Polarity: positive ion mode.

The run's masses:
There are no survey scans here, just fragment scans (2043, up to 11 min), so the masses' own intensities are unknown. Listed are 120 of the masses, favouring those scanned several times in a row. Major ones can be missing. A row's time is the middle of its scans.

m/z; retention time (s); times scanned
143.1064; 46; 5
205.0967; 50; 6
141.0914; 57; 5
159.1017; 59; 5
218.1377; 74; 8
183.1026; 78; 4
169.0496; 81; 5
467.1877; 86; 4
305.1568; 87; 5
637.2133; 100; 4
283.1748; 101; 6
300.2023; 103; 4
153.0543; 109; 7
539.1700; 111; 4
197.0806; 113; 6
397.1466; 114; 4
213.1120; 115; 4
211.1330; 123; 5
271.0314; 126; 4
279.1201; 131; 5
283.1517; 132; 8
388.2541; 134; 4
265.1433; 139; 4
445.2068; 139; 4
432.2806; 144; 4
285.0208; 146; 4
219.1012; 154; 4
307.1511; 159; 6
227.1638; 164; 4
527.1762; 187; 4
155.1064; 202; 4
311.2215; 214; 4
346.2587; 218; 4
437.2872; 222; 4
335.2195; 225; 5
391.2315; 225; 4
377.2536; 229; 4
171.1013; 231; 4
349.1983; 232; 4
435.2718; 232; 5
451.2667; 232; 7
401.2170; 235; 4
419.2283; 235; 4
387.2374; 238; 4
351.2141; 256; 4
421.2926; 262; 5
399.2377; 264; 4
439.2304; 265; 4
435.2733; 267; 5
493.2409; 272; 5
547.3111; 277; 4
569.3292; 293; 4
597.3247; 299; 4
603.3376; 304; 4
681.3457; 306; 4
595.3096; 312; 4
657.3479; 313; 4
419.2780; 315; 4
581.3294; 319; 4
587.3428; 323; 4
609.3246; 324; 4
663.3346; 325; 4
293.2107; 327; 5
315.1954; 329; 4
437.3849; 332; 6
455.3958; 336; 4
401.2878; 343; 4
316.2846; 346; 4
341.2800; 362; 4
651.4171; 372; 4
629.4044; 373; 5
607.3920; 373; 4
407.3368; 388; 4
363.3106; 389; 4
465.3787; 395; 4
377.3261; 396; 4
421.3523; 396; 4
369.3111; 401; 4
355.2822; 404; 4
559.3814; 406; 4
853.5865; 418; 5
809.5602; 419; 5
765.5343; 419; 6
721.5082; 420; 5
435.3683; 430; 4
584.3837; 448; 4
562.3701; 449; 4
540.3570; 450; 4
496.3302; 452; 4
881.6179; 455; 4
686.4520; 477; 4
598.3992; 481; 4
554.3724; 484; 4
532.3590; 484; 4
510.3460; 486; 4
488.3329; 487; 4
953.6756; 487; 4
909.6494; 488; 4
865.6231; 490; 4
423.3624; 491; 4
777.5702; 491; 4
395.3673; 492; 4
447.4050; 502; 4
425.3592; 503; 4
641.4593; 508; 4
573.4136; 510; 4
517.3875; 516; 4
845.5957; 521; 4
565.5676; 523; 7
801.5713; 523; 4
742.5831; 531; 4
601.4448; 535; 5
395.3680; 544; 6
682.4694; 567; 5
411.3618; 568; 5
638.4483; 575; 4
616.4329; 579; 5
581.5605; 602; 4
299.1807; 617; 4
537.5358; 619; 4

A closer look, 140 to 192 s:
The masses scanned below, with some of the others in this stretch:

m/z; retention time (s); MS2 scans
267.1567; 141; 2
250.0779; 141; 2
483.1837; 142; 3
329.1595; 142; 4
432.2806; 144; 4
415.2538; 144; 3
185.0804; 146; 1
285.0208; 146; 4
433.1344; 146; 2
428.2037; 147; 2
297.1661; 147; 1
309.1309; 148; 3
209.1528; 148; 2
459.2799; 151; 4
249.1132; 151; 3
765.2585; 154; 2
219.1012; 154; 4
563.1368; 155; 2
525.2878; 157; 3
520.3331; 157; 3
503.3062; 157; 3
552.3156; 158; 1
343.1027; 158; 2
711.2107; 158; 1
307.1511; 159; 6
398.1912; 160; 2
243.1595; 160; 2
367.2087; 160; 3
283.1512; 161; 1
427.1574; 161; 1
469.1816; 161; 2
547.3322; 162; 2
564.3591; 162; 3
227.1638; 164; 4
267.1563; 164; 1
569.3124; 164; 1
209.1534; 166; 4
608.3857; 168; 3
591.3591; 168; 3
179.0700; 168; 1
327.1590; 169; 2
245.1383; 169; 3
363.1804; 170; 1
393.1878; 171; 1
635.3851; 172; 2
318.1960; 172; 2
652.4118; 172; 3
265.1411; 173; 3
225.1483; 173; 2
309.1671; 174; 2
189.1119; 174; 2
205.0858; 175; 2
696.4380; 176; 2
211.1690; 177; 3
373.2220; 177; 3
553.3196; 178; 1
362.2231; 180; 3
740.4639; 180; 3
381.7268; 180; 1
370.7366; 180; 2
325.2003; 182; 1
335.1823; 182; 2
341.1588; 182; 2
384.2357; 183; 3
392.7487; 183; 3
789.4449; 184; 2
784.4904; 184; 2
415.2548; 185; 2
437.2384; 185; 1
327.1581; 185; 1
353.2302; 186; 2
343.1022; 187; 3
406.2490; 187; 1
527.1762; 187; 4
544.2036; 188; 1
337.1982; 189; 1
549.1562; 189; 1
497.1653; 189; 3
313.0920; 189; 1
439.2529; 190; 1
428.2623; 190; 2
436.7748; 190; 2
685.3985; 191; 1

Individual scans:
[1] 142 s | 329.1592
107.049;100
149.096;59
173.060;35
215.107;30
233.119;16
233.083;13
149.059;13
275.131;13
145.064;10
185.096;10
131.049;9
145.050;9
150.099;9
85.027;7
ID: C16H25O7+; most likely C16H24O7 as [M+H]+. No structure assigned. Estimated probability 1.00.
Possible structures for C16H24O7 [M+H]+ (probability): Rhododendrin, CC(CCc1ccc(O)cc1)OC1OC(CO)C(O)C(O)C1O (0.47); CC(O)CCc1ccc(OC2OC(CO)C(O)C(O)C2O)cc1 (0.10); other (0.43)
Peaks: 215.107 C14H15O2+; 185.096 C13H13O+; 173.060 C11H9O2+; 149.096 C10H13O+; 149.059 C9H9O2+; 145.064 C10H9O+; 145.050 C6H9O4+; 131.049 C9H7O+; 107.049 C7H7O+; 85.027 C4H5O2+

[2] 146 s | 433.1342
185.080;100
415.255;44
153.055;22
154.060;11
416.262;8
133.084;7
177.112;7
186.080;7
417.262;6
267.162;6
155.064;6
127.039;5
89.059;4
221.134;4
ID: Small ions: 153.055 C8H9O3+, 127.039 C6H7O3+.

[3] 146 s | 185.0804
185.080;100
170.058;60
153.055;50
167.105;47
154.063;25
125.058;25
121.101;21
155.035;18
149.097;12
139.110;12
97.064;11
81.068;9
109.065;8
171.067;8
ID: C9H13O4+; most likely C9H12O4 as [M+H]+. No structure assigned.

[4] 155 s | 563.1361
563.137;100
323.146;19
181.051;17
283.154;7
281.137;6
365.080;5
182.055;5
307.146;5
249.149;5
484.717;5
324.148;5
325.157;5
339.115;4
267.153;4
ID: Ion formula probably C24H28NaO14+. A better scan would help confirm this.

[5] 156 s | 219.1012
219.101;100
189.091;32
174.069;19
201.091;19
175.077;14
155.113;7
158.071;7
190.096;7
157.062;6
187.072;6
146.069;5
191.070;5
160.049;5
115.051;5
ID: Composition C13H15O3+; not identified further.

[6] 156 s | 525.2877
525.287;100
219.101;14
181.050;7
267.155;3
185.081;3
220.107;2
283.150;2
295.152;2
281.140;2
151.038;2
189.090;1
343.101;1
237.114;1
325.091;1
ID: [M+Na]+ of C22H46O12, probably undecaethylene glycol, OCCOCCOCCOCCOCCOCCOCCOCCOCCOCCOCCO. This ion alone may not settle the call. Estimated probability 0.80.
Peaks: 525.287 C22H46NaO12+ (precursor); 219.101 C13H15O3+; 189.090 C12H13O2+; 185.081 C9H13O4+; 181.050 C9H9O4+

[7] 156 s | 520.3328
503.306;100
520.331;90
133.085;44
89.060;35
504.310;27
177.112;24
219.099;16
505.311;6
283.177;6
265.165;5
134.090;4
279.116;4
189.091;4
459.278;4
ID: Elutes with scan 6, and the two masses fit one molecule, C22H46O12, as [M+Na]+ there and [M+NH4]+ here. [M+NH4]+ of C22H46O12, probably undecaethylene glycol, OCCOCCOCCOCCOCCOCCOCCOCCOCCOCCOCCO. Estimated probability 0.85. Class: Organooxygen compounds.
Possible structures for C22H46O12 [M+NH4]+ (probability): undecaethylene glycol, OCCOCCOCCOCCOCCOCCOCCOCCOCCOCCOCCO (0.85); other (0.15)
Peaks: 520.331 C22H50NO12+ (precursor); 503.306 C22H47O12+ (loss of NH3); 459.278 C20H43O11+ (*OCCOCCOCCOCCOCCOCCOCCOCCOCCOCCO); 265.165 C12H25O6+ (*CCOCCOCCOCCOCCOCCO); 189.091 C12H13O2+; 177.112 C8H17O4+ (*CCOCCOCCOCCO); 133.085 C6H13O3+ (*CCOCCOCCO); 89.060 C4H9O2+ (*CCOCCO)

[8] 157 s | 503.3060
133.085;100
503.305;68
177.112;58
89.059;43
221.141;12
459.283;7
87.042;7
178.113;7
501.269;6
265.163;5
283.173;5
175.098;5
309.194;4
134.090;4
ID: Appears at about the same time as scan 6, and the two masses fit one molecule, C22H46O12, as [M+Na]+ there and [M+H]+ here. [M+H]+ of C22H46O12, probably undecaethylene glycol, OCCOCCOCCOCCOCCOCCOCCOCCOCCOCCOCCO. Estimated probability 0.78. Class: Organooxygen compounds. A better scan would help confirm this.
Possible structures for C22H46O12 [M+H]+ (probability): undecaethylene glycol, OCCOCCOCCOCCOCCOCCOCCOCCOCCOCCOCCO (0.78); other (0.22)
Peaks: 503.305 C22H47O12+ (precursor); 265.163 C12H25O6+ (*CCOCCOCCOCCOCCOCCO); 177.112 C8H17O4+ (*CCOCCOCCOCCO); 133.085 C6H13O3+ (*CCOCCOCCO); 89.059 C4H9O2+ (*CCOCCO)

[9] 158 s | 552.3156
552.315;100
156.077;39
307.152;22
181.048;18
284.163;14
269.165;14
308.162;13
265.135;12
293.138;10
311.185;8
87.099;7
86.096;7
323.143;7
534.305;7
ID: Ion formula probably C25H42N7O7+. A better scan would help confirm this. Estimated probability 0.74.
Peaks: 552.315 C25H42N7O7+ (precursor); 534.305 C25H40N7O6+ (loss of H2O); 308.162 C17H24O5+•; 284.163 C18H22NO2+; 269.165 C17H21N2O+; 181.048 C7H7N3O3+•; 156.077 C6H10N3O2+; 86.096 C5H12N+

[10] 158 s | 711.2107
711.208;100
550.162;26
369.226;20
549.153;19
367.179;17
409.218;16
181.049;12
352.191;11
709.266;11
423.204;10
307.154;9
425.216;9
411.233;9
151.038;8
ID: Composition C30H40NaO18+; not identified further. A better scan would help confirm this.

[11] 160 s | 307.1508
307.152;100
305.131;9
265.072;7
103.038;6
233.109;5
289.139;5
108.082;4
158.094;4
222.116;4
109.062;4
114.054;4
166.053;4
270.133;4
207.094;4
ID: Ion formula probably C15H24NaO5+. A better scan would help confirm this.

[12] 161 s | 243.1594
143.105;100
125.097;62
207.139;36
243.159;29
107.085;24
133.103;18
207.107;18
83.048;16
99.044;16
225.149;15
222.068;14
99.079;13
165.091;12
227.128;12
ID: Composition C13H23O4+; not identified further. A better scan would help confirm this.

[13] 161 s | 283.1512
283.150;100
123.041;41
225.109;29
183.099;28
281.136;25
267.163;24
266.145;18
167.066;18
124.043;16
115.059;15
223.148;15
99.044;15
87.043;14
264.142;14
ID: Small ions: 99.044 C5H7O2+.

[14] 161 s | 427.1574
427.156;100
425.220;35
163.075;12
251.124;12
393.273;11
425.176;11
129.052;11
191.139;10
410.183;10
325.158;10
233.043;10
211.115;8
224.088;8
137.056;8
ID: Ion formula probably C18H28NaO10+.

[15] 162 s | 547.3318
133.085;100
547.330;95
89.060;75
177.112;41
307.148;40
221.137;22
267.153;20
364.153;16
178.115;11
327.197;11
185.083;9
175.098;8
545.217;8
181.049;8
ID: Tentatively dodecaethylene glycol, OCCOCCOCCOCCOCCOCCOCCOCCOCCOCCOCCOCCO (C24H50O13, [M+H]+). Estimated probability 0.64. Class: Organooxygen compounds.
Possible structures for C24H50O13 [M+H]+ (probability): dodecaethylene glycol, OCCOCCOCCOCCOCCOCCOCCOCCOCCOCCOCCOCCO (0.64); other (0.36)
Peaks: 547.330 C24H51O13+ (precursor); 181.049 C9H9O4+; 177.112 C8H17O4+; 133.085 C6H13O3+; 89.060 C4H9O2+

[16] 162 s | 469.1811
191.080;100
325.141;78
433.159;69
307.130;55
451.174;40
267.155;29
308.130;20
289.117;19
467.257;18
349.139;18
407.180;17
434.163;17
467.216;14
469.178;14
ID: Ion formula probably C24H30NaO8+. A better scan would help confirm this.

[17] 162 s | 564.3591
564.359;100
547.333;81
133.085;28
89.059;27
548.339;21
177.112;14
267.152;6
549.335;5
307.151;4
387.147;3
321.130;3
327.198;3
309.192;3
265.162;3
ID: Appears at about the same time as scan 15, and the two masses fit one molecule, C24H50O13, as [M+H]+ there and [M+NH4]+ here. [M+NH4]+ of C24H50O13, probably dodecaethylene glycol, OCCOCCOCCOCCOCCOCCOCCOCCOCCOCCOCCOCCO. A better scan would help confirm this. Estimated probability 0.78.
Possible structures for C24H50O13 [M+NH4]+ (probability): dodecaethylene glycol, OCCOCCOCCOCCOCCOCCOCCOCCOCCOCCOCCOCCO (0.78); COC(COCCOCCOCCOCCOCCOCCOCCOCCOCCOCCO)OC (0.04); other (0.18)
Peaks: 564.359 C24H54NO13+ (precursor); 547.333 C24H51O13+ (loss of NH3); 177.112 C8H17O4+ (*CCOCCOCCOCCO); 133.085 C6H13O3+ (*CCOCCOCCO)

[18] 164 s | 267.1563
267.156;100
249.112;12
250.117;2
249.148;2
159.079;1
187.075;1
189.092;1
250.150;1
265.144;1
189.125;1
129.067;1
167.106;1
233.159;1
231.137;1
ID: Composition C13H24NaO4+; not identified further.

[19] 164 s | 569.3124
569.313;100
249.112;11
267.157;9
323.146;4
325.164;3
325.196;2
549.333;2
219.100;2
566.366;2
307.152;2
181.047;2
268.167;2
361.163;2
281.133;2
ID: Appears at about the same time as scan 17, and the two masses fit one molecule, C24H50O13, as [M+NH4]+ there and [M+Na]+ here. Tentatively dodecaethylene glycol, OCCOCCOCCOCCOCCOCCOCCOCCOCCOCCOCCOCCO (C24H50O13, [M+Na]+). This ion alone may not settle the call. Estimated probability 0.52.
Peaks: 569.313 C24H50NaO13+ (precursor); 268.167 C15H24O4+•; 249.112 C14H17O4+

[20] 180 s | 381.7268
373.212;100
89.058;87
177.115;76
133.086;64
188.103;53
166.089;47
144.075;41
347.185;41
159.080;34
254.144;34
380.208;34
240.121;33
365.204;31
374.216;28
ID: Small ions: 133.086 C6H13O3+.

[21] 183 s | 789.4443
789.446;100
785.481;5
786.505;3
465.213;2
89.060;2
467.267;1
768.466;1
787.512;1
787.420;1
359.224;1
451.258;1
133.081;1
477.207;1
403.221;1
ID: Ion formula probably C34H70NaO18+. This ion alone may not settle the call.

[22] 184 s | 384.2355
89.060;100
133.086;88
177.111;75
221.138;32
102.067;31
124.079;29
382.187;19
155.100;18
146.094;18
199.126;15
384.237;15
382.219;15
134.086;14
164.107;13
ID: Small ions: 164.107 C10H14NO+, 133.086 C6H13O3+, 89.060 C4H9O2+.

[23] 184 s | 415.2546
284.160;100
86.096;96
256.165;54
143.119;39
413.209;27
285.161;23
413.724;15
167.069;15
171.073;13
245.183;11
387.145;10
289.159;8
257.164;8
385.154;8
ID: C19H35N4O6+; most likely C19H34N4O6 as [M+H]+. No structure assigned. Estimated probability 0.81.
Possible structures for C19H34N4O6 [M+H]+ (probability): CCCCC(NC(=O)C(CC(C)C)NC(=O)C(CCC(N)=O)NC(C)=O)C(=O)O (0.20); other (0.80)
Peaks: 284.160 C13H22N3O4+; 257.164 C16H21N2O+; 256.165 C12H22N3O3+; 167.069 C7H9N3O2+•; 143.119 C7H15N2O+; 86.096 C5H12N+

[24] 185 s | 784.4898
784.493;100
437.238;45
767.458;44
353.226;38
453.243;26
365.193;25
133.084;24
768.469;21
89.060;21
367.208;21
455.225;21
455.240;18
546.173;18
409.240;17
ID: Ion formula probably C34H74NO18+. A better scan would help confirm this.

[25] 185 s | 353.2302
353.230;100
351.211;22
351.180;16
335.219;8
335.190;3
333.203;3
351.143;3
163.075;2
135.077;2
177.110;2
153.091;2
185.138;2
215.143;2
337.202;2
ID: Ion formula probably C20H33O5+. A better scan would help confirm this.

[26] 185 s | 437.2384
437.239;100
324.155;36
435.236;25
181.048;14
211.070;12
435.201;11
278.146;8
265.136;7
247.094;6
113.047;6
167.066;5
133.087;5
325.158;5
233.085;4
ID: Elutes with scan 23, and together they fit one molecule, C19H34N4O6, as [M+H]+ there and [M+Na]+ here. That would make the ion C19H34N4NaO6+.
Peaks: 324.155 C15H22N3O5+; 278.146 C12H21N3NaO3+; 247.094 C12H16NaO4+; 233.085 C5H14N4NaO5+; 211.070 C9H11N2O4+; 167.066 C4H11N2O5+

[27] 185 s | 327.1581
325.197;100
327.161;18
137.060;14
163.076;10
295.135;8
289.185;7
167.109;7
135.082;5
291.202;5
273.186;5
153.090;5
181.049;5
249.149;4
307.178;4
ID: Composition C20H23O4+; not identified further. A better scan would help confirm this. Much of the strong signal is not assigned to this ion.

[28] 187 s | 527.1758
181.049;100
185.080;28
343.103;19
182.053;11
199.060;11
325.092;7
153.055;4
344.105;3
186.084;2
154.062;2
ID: Tentatively COc1cc(C(=O)OCC2OC(Oc3cc(OC)c(OC)c(OC)c3)C(O)C(O)C2O)cc(OC)c1O or a related isomer (C24H30O13, [M+H]+). Estimated probability 0.53.
Possible structures for C24H30O13 [M+H]+ (probability): COc1cc(C(=O)OCC2OC(Oc3cc(OC)c(OC)c(OC)c3)C(O)C(O)C2O)cc(OC)c1O (0.12); COc1cc(OC)c(OC2OC(COC(=O)c3cc(OC)c(O)c(OC)c3)C(O)C(O)C2O)c(OC)c1 (in silico) (0.04); other (0.84)
Peaks: 343.103 C15H19O9+; 325.092 C15H17O8+; 199.060 C9H11O5+; 185.080 C9H13O4+; 181.049 C9H9O4+; 153.055 C8H9O3+

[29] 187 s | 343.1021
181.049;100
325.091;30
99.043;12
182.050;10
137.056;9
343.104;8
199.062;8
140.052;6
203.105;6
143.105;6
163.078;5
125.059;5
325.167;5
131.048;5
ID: C15H19O9+; most likely C15H18O9 as [M+H]+. No structure assigned. Estimated probability 0.74.
Peaks: 343.104 C15H19O9+ (precursor); 325.091 C15H17O8+ (loss of H2O); 181.049 C9H9O4+; 131.048 C9H7O+; 125.059 C7H9O2+

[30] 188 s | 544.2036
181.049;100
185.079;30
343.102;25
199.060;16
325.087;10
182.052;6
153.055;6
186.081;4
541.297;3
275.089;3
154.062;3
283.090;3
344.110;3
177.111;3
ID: Appears at about the same time as scan 28, and together they fit one molecule, C24H30O13, as [M+H]+ there and [M+NH4]+ here. Tentatively COc1cc(C(=O)OCC2OC(Oc3cc(OC)c(OC)c(OC)c3)C(O)C(O)C2O)cc(OC)c1O or a related isomer (C24H30O13, [M+NH4]+). Estimated probability 0.53. Class: Tannins.
Possible structures for C24H30O13 [M+NH4]+ (probability): COc1cc(C(=O)OCC2OC(Oc3cc(OC)c(OC)c(OC)c3)C(O)C(O)C2O)cc(OC)c1O (0.38); other (0.62)
Peaks: 343.102 C15H19O9+; 199.060 C9H11O5+; 181.049 C9H9O4+; 153.055 C8H9O3+

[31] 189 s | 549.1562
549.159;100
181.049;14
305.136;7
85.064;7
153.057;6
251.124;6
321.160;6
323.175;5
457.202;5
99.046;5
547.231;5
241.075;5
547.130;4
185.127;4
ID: Elutes with scan 28, and the two masses fit one molecule, C24H30O13, as [M+H]+ there and [M+Na]+ here. So this ion is probably C24H30NaO13+.

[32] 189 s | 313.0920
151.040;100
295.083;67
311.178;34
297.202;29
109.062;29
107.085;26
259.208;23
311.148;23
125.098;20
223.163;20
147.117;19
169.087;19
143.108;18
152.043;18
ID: Ion formula probably C14H17O8+. A better scan would help confirm this. Much of the strong signal is not assigned to this ion.

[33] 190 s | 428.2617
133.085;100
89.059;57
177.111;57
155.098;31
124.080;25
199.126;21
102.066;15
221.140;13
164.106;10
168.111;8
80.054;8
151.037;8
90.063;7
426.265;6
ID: Small ions: 102.066 C3H8N3O+, 89.059 C4H9O2+.

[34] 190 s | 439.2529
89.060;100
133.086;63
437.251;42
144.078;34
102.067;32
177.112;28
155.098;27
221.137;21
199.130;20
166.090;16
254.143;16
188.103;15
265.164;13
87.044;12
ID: Small ions: 133.086 C6H13O3+, 89.060 C4H9O2+, 87.044 C4H7O2+.

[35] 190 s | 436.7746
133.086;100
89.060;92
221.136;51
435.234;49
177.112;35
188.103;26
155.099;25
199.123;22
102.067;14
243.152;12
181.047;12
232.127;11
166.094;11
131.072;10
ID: Small ions: 133.086 C6H13O3+, 89.060 C4H9O2+.

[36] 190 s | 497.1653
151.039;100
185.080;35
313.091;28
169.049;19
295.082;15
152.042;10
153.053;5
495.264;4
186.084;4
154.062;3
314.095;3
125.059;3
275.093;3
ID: Tentatively COc1cc(C(=O)OCC2OC(Oc3cc(OC)c(OC)c(OC)c3)C(O)C(O)C2O)ccc1O or a related isomer (C23H28O12, [M+H]+). Estimated probability 0.52. Class: Tannins.
Peaks: 313.091 C14H17O8+; 295.082 C14H15O7+; 185.080 C9H13O4+; 169.049 C8H9O4+; 151.039 C8H7O3+

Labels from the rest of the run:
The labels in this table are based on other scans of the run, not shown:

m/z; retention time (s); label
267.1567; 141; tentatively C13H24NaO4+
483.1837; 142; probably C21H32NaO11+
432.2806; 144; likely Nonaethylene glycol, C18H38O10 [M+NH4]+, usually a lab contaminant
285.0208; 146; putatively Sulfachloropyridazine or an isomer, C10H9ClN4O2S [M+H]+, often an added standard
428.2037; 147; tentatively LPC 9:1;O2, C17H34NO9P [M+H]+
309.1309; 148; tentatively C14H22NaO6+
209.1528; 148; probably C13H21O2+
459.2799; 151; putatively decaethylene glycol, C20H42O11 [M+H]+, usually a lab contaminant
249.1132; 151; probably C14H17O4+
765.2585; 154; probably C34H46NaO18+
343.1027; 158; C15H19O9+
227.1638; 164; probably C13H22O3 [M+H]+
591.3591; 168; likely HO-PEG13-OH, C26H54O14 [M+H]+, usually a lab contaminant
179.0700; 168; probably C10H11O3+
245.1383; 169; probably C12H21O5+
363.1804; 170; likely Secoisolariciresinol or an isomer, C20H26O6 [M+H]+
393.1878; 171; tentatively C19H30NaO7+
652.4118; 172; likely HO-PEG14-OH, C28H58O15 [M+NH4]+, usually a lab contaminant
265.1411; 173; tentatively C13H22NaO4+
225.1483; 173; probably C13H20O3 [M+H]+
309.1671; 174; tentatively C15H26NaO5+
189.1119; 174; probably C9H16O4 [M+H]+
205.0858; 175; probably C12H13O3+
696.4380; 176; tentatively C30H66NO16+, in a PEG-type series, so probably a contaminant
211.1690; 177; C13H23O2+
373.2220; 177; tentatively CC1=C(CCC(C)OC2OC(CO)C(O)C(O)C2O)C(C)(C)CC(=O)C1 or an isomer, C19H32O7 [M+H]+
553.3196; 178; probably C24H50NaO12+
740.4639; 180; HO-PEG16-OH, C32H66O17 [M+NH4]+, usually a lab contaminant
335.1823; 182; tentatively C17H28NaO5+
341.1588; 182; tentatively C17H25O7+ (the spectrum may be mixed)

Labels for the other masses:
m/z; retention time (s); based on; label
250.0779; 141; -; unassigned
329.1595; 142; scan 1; probably C16H24O7 [M+H]+
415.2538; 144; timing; probably [M+H]+ of the molecule that gives 432.2806 (likely Nonaethylene glycol), usually a lab contaminant
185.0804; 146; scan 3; probably C9H12O4 [M+H]+
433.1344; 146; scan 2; unassigned
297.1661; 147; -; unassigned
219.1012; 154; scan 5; probably C13H15O3+
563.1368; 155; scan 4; tentatively C24H28NaO14+
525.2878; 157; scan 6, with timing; probably [M+Na]+ of the molecule that gives 503.3062 (likely undecaethylene glycol), usually a lab contaminant
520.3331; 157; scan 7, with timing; probably [M+NH4]+ of the molecule that gives 503.3062 (likely undecaethylene glycol), usually a lab contaminant
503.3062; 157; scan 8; likely undecaethylene glycol, C22H46O12 [M+H]+, usually a lab contaminant
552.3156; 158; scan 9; tentatively C25H42N7O7+
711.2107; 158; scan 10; probably C30H40NaO18+
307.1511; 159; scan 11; tentatively C15H24NaO5+
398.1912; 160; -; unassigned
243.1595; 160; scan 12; probably C13H23O4+
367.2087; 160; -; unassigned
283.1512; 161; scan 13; unassigned
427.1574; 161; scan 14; tentatively C18H28NaO10+
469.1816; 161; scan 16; tentatively C24H30NaO8+
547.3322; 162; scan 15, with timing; probably [M+H]+ of the molecule that gives 564.3591 (likely dodecaethylene glycol), usually a lab contaminant
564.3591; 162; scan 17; likely dodecaethylene glycol, C24H50O13 [M+NH4]+, usually a lab contaminant
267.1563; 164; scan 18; probably C13H24NaO4+
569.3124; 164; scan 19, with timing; probably [M+Na]+ of the molecule that gives 564.3591 (likely dodecaethylene glycol), usually a lab contaminant
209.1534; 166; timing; probably [M+H-H2O]+ of the molecule that gives 227.1638 (C13H22O3)
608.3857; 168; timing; probably [M+NH4]+ of the molecule that gives 591.3591 (likely HO-PEG13-OH), usually a lab contaminant
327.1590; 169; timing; probably [M+H-2H2O]+ of the molecule that gives 363.1804 (likely Secoisolariciresinol or an isomer)
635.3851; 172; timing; probably [M+H]+ of the molecule that gives 652.4118 (likely HO-PEG14-OH), usually a lab contaminant
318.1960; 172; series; probably an ethoxylated polymer, in a series 44.026 Da apart in neutral mass
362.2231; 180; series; probably an ethoxylated polymer, in a series 44.026 Da apart in neutral mass
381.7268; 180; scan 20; unassigned
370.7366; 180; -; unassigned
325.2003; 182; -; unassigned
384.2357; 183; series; probably an ethoxylated polymer, in a series 44.026 Da apart in neutral mass
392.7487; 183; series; probably an ethoxylated polymer, in a series 44.026 Da apart in neutral mass
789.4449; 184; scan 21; tentatively C34H70NaO18+
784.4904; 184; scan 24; tentatively C34H74NO18+, in a PEG-type series, so probably a contaminant
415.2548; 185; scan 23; probably C19H34N4O6 [M+H]+
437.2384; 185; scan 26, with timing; probably [M+Na]+ of the molecule that gives 415.2548 (C19H34N4O6)
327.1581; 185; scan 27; probably C20H23O4+ (the spectrum may be mixed)
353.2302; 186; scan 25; tentatively C20H33O5+
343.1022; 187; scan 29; probably C15H18O9 [M+H]+
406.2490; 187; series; probably an ethoxylated polymer, in a series 44.026 Da apart in neutral mass
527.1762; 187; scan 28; tentatively COc1cc(C(=O)OCC2OC(Oc3cc(OC)c(OC)c(OC)c3)C(O)C(O)C2O)cc(OC)c1O or an isomer, C24H30O13 [M+H]+
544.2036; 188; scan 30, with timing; probably [M+NH4]+ of the molecule that gives 527.1762 (C24H30O13)
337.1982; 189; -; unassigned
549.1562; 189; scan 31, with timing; probably [M+Na]+ of the molecule that gives 527.1762 (C24H30O13)
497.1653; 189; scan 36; tentatively COc1cc(C(=O)OCC2OC(Oc3cc(OC)c(OC)c(OC)c3)C(O)C(O)C2O)ccc1O or an isomer, C23H28O12 [M+H]+
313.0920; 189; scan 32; tentatively C14H17O8+ (the spectrum may be mixed)
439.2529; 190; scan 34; unassigned
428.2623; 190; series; probably an ethoxylated polymer, in a series 44.026 Da apart in neutral mass
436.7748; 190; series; probably an ethoxylated polymer, in a series 44.026 Da apart in neutral mass
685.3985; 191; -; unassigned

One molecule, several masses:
- At 144 s, 2 masses probably come from one molecule, likely Nonaethylene glycol (C18H38O10), usually a lab contaminant: 432.2806 [M+NH4]+ and 415.2538 [M+H]+.
- At 157 s, 3 masses probably come from one molecule, likely undecaethylene glycol (C22H46O12), usually a lab contaminant: 503.3062 [M+H]+, 525.2878 [M+Na]+ and 520.3331 [M+NH4]+.
- At 162 s, 3 masses probably come from one molecule, likely dodecaethylene glycol (C24H50O13), usually a lab contaminant: 564.3591 [M+NH4]+, 547.3322 [M+H]+ and 569.3124 [M+Na]+.
- At 164 s, 2 masses probably come from one molecule, C13H22O3: 227.1638 [M+H]+ and 209.1534 [M+H-H2O]+.
- At 168 s, 2 masses probably come from one molecule, likely HO-PEG13-OH (C26H54O14), usually a lab contaminant: 591.3591 [M+H]+ and 608.3857 [M+NH4]+.
- At 170 s, 2 masses probably come from one molecule, likely Secoisolariciresinol or an isomer (C20H26O6): 363.1804 [M+H]+ and 327.1590 [M+H-2H2O]+.
- At 172 s, 2 masses probably come from one molecule, likely HO-PEG14-OH (C28H58O15), usually a lab contaminant: 652.4118 [M+NH4]+ and 635.3851 [M+H]+.
- At 185 s, 2 masses probably come from one molecule, C19H34N4O6: 415.2548 [M+H]+ and 437.2384 [M+Na]+.
- At 187 s, 3 masses probably come from one molecule, tentatively COc1cc(C(=O)OCC2OC(Oc3cc(OC)c(OC)c(OC)c3)C(O)C(O)C2O)cc(OC)c1O or an isomer (C24H30O13): 527.1762 [M+H]+, 549.1562 [M+Na]+ and 544.2036 [M+NH4]+.